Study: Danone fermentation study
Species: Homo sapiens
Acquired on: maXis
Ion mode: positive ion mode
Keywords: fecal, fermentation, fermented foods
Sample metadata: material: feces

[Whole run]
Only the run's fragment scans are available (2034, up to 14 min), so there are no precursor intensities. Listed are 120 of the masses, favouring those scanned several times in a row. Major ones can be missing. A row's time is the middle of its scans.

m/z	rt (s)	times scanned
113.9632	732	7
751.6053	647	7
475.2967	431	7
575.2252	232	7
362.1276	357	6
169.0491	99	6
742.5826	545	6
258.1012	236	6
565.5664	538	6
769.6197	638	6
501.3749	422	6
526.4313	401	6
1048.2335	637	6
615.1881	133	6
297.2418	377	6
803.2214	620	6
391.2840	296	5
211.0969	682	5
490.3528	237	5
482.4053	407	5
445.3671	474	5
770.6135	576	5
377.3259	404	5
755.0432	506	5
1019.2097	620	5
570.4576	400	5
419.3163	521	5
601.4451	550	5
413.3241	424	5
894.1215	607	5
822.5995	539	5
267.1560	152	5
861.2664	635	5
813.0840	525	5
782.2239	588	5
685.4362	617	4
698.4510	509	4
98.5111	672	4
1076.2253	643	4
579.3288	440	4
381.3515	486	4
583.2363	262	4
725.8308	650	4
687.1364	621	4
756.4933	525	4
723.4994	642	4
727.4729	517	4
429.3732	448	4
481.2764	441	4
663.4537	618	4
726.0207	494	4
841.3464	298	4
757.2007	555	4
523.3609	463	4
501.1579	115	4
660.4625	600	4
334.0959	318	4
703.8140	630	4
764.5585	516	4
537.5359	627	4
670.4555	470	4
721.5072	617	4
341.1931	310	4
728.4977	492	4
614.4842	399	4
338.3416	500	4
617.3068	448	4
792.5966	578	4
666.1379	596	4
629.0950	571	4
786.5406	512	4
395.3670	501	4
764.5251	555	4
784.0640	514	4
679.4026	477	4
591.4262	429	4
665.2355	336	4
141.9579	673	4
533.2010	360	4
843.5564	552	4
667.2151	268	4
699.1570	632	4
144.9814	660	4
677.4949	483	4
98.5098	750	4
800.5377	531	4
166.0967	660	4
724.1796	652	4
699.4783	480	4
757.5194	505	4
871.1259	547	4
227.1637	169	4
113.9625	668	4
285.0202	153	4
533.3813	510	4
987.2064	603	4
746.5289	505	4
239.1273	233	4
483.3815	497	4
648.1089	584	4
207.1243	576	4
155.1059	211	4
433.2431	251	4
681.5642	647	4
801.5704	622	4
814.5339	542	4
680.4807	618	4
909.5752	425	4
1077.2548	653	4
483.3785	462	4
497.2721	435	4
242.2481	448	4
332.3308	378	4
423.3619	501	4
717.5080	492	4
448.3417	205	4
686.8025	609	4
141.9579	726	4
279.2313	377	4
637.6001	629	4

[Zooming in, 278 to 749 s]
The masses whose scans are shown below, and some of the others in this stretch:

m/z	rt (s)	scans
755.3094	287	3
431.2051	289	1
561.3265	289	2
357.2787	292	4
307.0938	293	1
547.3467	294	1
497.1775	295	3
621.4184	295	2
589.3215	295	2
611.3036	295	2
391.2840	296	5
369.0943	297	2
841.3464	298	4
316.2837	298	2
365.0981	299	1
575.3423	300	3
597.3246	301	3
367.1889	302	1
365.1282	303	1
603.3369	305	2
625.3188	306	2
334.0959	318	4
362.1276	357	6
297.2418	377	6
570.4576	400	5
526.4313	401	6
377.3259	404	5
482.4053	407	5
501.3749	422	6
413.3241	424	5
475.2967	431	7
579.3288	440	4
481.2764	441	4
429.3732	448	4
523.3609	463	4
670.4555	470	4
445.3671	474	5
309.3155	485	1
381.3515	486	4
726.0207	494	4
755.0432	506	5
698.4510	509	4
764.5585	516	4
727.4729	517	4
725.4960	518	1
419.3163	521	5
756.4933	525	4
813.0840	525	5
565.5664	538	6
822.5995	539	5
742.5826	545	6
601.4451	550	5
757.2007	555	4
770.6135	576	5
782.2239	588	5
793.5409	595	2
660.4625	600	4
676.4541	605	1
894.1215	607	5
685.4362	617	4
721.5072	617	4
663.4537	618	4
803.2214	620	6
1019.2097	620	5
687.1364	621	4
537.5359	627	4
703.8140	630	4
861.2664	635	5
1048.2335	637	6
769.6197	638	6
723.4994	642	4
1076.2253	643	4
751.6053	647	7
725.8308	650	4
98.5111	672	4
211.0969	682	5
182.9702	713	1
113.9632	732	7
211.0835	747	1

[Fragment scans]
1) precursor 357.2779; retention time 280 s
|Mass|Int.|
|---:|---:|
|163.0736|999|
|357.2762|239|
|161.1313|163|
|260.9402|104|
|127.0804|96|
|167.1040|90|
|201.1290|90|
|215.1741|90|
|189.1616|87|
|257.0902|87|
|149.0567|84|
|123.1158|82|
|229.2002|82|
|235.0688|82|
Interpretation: Composition C24H37O2+; not identified further. A better scan would help confirm this. Much of the strong signal is not assigned to this ion.

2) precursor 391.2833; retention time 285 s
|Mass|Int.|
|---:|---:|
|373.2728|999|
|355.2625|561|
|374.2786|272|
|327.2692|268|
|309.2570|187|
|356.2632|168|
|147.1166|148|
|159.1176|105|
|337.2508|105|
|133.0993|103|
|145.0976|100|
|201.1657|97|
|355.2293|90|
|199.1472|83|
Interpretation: Composition C24H39O4+; not identified further. Estimated probability 0.98. Class: Steroids and steroid derivatives. A better scan would help confirm this.
Ranked candidates for C24H38O4 [M+H]+: 0.09 12-Ketolithocholic acid, CC(CCC(=O)O)C1CCC2C3CCC4CC(O)CCC4(C)C3CC(=O)C12C; 0.05 3beta-Hydroxy-11-oxo-5beta-cholan-24-oic Acid, CC(CCC(=O)O)C1CCC2C3CCC4CC(O)CCC4(C)C3C(=O)CC12C; 0.03 7alpha-hydroxy-3-oxo-5beta-cholan-24-oate, CC(CCC(=O)O)C1CCC2C3C(O)CC4CC(=O)CCC4(C)C3CCC12C; 0.83 something else
Assigned peaks: 373.2728 = C24H37O3+ (H2O lost); 355.2625 = C24H35O2+ (2 H2O lost); 337.2508 = C24H33O+ (3 H2O lost); 327.2692 = C23H35O+ (CH2O2 + H2O lost); 309.2570 = C23H33+; 199.1472 = C15H19+ (C9H20O4 lost); 147.1166 = C11H15+

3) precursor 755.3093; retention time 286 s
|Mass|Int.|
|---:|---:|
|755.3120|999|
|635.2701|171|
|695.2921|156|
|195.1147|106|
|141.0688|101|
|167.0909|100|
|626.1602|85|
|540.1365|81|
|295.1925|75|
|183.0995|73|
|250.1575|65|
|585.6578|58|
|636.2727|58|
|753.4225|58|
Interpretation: Tentative composition C34H52NaO17+. A better scan would help confirm this.

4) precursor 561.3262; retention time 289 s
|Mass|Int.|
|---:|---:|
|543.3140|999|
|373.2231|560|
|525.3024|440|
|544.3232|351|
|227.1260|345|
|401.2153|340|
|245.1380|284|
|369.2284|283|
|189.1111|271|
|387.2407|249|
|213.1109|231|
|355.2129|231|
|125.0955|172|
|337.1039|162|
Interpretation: Tentative composition C28H49O11+.
Assigned peaks: 544.3232 = C28H48O10+•; 543.3140 = C28H47O10+ (H2O lost); 525.3024 = C28H45O9+ (2 H2O lost); 401.2153 = C20H33O8+ (C8H16O3 lost); 373.2231 = C19H33O7+ (C9H16O4 lost); 369.2284 = C20H33O6+ (C8H16O5 lost); 355.2129 = C19H31O6+; 245.1380 = C12H21O5+; 213.1109 = C11H17O4+; 189.1111 = C9H17O4+; 125.0955 = C8H13O+

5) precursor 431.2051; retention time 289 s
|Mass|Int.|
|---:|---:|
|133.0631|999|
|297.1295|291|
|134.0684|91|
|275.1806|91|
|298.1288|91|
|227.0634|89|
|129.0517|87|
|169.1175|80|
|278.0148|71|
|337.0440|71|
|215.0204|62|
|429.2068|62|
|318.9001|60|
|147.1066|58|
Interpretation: Tentative composition C24H31O7+. A better scan would help confirm this. Much of the strong signal is not assigned to this ion.

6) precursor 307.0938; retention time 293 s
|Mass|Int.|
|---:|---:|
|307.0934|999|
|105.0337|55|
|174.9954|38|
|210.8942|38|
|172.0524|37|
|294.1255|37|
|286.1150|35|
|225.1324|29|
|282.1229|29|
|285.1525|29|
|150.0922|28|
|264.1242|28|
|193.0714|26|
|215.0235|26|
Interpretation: Tentative composition C17H16NaO4+.

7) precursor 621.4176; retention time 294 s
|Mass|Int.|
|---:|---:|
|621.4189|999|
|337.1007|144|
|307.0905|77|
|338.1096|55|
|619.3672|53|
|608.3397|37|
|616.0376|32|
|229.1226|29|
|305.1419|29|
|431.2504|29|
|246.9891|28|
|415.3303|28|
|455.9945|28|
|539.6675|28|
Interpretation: Composition C30H62NaO11+; not identified further. This ion alone may not settle the call.

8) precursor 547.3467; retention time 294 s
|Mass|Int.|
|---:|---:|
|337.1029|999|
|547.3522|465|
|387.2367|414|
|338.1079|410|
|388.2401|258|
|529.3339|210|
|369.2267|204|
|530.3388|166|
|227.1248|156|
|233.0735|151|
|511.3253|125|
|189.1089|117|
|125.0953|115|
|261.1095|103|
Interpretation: Tentative composition C28H51O10+. A better scan would help confirm this. Much of the strong signal is not assigned to this ion.

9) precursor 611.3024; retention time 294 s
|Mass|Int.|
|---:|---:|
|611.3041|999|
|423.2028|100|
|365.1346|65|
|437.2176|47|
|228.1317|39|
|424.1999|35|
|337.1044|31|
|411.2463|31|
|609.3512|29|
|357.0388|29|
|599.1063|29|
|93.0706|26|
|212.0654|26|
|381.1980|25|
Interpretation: Composition C29H48NaO12+; not identified further. A better scan would help confirm this.

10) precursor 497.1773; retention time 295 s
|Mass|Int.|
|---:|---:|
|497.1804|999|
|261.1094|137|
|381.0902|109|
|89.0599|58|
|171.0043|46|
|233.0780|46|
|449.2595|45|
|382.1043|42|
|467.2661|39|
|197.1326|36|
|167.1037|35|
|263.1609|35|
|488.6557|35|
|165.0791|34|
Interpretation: Tentative composition C25H30NaO9+.

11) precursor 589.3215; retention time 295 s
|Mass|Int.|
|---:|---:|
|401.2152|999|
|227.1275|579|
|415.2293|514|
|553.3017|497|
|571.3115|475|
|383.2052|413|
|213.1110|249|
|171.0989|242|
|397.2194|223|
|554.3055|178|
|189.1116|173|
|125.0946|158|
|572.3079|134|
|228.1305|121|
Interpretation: Tentative composition C29H49O12+.
Assigned peaks: 571.3115 = C29H47O11+ (H2O lost); 553.3017 = C29H45O10+ (2 H2O lost); 401.2152 = C20H33O8+ (C9H16O4 lost); 397.2194 = C21H33O7+ (C8H16O5 lost); 383.2052 = C20H31O7+; 227.1275 = C12H19O4+; 213.1110 = C11H17O4+; 189.1116 = C9H17O4+

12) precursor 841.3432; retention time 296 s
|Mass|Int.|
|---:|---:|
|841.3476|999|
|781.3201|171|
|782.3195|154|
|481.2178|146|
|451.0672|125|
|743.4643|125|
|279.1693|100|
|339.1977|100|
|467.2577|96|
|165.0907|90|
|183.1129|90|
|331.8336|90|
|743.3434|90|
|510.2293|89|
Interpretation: Tentative composition C38H58NaO19+. A better scan would help confirm this.

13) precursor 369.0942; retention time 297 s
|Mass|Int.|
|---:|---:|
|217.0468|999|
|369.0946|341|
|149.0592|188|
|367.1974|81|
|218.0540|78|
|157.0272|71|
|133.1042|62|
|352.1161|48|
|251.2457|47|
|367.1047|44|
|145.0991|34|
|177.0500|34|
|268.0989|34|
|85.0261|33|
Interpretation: Tentative composition C18H18NaO7+. Estimated probability 0.81.
Assigned peaks: 369.0946 = C18H18NaO7+ precursor; 217.0468 = C10H10NaO4+ (C8H8O3 lost); 149.0592 = C9H9O2+

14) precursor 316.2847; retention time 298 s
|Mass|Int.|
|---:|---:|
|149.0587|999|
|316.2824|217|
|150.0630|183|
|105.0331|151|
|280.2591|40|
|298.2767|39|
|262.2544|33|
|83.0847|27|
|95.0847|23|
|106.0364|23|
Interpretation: Tentative composition C18H38NO3+. A better scan would help confirm this.

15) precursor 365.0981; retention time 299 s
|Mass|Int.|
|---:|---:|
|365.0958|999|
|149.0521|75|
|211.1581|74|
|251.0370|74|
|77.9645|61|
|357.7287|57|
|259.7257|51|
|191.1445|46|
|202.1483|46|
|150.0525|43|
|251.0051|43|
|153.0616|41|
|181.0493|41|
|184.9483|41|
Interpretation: Tentative composition C19H18NaO6+. A better scan would help confirm this.

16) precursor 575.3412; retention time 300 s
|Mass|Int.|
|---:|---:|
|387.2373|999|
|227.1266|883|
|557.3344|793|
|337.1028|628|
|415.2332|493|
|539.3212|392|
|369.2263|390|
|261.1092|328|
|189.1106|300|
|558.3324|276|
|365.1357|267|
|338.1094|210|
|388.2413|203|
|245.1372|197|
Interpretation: Tentative composition C29H51O11+.
Assigned peaks: 557.3344 = C29H49O10+ (H2O lost); 539.3212 = C29H47O9+ (2 H2O lost); 415.2332 = C21H35O8+ (C8H16O3 lost); 387.2373 = C20H35O7+ (C9H16O4 lost); 369.2263 = C20H33O6+; 245.1372 = C12H21O5+; 227.1266 = C12H19O4+

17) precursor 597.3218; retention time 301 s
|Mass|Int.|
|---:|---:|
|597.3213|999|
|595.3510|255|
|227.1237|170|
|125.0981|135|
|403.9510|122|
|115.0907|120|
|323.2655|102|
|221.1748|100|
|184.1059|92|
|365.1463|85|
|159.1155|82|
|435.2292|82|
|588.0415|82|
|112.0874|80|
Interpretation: Tentative composition C29H50NaO11+. A better scan would help confirm this.

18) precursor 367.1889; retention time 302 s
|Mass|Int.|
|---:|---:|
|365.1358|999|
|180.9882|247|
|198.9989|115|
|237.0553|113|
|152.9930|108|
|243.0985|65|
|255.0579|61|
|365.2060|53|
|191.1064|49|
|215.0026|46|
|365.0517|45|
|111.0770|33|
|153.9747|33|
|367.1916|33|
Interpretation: Tentative composition C16H32O7P+. A better scan would help confirm this. Much of the strong signal is not assigned to this ion.

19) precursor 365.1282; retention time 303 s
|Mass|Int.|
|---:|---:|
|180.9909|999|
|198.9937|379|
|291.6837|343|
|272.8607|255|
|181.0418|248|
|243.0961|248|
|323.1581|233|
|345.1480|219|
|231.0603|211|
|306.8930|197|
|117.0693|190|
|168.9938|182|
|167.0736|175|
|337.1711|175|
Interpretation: By mass alone: 117.0693 C9H9+. No confident formula. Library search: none.

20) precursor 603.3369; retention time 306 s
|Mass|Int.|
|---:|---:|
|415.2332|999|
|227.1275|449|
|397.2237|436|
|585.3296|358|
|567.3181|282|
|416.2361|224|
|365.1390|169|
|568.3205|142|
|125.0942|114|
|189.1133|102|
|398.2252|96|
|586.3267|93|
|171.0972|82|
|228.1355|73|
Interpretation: Tentative composition C30H51O12+.
Assigned peaks: 585.3296 = C30H49O11+ (H2O lost); 568.3205 = C30H48O10+•; 567.3181 = C30H47O10+ (2 H2O lost); 415.2332 = C21H35O8+ (C9H16O4 lost); 397.2237 = C21H33O7+; 227.1275 = C12H19O4+

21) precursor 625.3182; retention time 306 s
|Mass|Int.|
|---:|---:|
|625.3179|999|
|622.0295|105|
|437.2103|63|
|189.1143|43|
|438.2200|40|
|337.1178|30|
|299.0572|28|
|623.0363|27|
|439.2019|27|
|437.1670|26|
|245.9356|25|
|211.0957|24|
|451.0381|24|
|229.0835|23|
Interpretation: Tentative composition C30H50NaO12+. A better scan would help confirm this.

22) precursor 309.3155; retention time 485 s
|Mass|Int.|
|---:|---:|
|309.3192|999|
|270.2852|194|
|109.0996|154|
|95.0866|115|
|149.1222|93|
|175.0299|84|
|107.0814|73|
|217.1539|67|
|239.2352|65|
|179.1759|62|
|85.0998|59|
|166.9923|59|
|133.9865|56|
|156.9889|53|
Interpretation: By mass alone: 107.0814 C3H11N2O2+. No confident formula. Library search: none.

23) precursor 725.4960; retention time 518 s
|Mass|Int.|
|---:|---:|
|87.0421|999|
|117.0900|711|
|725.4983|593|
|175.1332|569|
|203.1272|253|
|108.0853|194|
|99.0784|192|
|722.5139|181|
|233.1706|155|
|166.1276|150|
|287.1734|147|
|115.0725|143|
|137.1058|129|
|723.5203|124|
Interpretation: Tentative composition C39H74KO9+. This ion alone may not settle the call. Much of the strong signal is not assigned to this ion.

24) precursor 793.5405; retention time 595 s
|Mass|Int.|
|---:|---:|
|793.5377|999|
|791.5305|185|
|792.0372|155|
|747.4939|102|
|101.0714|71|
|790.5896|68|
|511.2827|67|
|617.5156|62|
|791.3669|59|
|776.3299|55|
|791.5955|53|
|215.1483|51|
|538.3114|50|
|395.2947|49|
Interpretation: By mass alone: 101.0714 C4H9N2O+. No confident formula. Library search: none.

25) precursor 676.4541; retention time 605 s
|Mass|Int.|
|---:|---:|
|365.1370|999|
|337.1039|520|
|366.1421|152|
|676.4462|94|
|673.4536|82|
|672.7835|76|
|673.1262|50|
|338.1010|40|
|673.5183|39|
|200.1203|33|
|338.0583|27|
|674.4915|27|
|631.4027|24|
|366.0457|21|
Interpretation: Candidate ion formulas, none certain: C35H67NO9P+ 0.51. If right, neutral C35H66NO9P, [M+H]+. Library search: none.

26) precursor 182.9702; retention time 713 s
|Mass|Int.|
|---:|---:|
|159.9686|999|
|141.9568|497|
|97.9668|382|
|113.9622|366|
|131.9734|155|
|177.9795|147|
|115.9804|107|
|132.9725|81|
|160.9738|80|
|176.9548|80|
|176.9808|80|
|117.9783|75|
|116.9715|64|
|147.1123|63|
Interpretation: Reads as inorganic or metal-containing ion. Estimated probability 0.80.

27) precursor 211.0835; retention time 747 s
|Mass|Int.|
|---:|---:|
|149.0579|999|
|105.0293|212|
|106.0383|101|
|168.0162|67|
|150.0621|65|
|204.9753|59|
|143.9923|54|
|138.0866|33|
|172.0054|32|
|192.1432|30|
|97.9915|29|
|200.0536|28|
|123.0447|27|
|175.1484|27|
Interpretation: Candidate ion formulas, none certain: C8H11N4O3+ 0.08. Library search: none.

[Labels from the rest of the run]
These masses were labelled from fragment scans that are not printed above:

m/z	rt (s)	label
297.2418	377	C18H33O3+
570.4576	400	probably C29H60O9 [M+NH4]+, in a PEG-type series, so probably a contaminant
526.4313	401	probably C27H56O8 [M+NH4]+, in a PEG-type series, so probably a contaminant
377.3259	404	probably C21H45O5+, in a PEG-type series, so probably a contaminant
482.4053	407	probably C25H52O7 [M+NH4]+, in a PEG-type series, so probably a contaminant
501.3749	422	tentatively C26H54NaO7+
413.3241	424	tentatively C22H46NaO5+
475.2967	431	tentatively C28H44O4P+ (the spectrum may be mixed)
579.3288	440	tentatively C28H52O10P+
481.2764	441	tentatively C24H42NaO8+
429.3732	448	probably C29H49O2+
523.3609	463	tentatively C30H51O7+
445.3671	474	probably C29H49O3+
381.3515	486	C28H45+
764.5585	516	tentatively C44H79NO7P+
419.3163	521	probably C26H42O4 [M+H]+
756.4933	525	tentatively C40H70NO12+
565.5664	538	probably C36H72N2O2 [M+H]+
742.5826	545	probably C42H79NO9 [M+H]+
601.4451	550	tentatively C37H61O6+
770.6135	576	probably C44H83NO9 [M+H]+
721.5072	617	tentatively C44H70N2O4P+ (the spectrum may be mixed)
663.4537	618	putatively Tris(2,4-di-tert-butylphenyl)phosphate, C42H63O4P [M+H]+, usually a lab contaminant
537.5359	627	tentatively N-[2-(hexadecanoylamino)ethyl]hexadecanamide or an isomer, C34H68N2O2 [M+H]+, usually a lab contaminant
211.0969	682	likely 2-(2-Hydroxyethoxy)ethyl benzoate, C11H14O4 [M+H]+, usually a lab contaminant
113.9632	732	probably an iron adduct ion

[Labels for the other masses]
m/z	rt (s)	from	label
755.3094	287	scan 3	tentatively C34H52NaO17+
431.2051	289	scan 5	tentatively C24H31O7+ (the spectrum may be mixed)
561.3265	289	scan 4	tentatively C28H49O11+
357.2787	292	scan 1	probably C24H37O2+ (the spectrum may be mixed)
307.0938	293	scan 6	tentatively C17H16NaO4+
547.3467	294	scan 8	tentatively C28H51O10+ (the spectrum may be mixed)
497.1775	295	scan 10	tentatively C25H30NaO9+
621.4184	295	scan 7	probably C30H62NaO11+
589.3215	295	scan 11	tentatively C29H49O12+
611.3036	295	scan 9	probably C29H48NaO12+
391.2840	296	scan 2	probably C24H39O4+
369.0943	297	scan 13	tentatively C18H18NaO7+
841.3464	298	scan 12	tentatively C38H58NaO19+
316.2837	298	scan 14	tentatively C18H38NO3+
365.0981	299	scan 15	tentatively C19H18NaO6+
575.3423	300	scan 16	tentatively C29H51O11+
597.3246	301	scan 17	tentatively C29H50NaO11+
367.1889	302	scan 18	tentatively C16H32O7P+ (the spectrum may be mixed)
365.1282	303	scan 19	unassigned
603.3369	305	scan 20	tentatively C30H51O12+
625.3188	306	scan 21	tentatively C30H50NaO12+
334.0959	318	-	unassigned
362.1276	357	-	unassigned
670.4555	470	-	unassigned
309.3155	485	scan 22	unassigned
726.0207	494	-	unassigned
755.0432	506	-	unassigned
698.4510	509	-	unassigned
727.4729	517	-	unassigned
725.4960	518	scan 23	tentatively C39H74KO9+ (the spectrum may be mixed)
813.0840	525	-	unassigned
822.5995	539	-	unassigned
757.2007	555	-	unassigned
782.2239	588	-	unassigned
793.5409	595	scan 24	unassigned
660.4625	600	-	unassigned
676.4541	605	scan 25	unassigned
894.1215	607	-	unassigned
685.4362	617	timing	probably [M+Na]+ of the molecule that gives 663.4537 (putatively Tris(2,4-di-tert-butylphenyl)phosphate), usually a lab contaminant
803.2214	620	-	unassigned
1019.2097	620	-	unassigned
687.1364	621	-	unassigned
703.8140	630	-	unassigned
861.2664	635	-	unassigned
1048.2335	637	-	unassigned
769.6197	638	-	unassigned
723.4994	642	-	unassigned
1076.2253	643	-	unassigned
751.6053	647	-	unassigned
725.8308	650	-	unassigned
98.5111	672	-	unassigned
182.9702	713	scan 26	probably an inorganic or metal-containing ion
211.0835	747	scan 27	unassigned

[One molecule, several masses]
- At 618 s, 2 masses probably come from one molecule, putatively Tris(2,4-di-tert-butylphenyl)phosphate (C42H63O4P), usually a lab contaminant: 663.4537 [M+H]+ and 685.4362 [M+Na]+.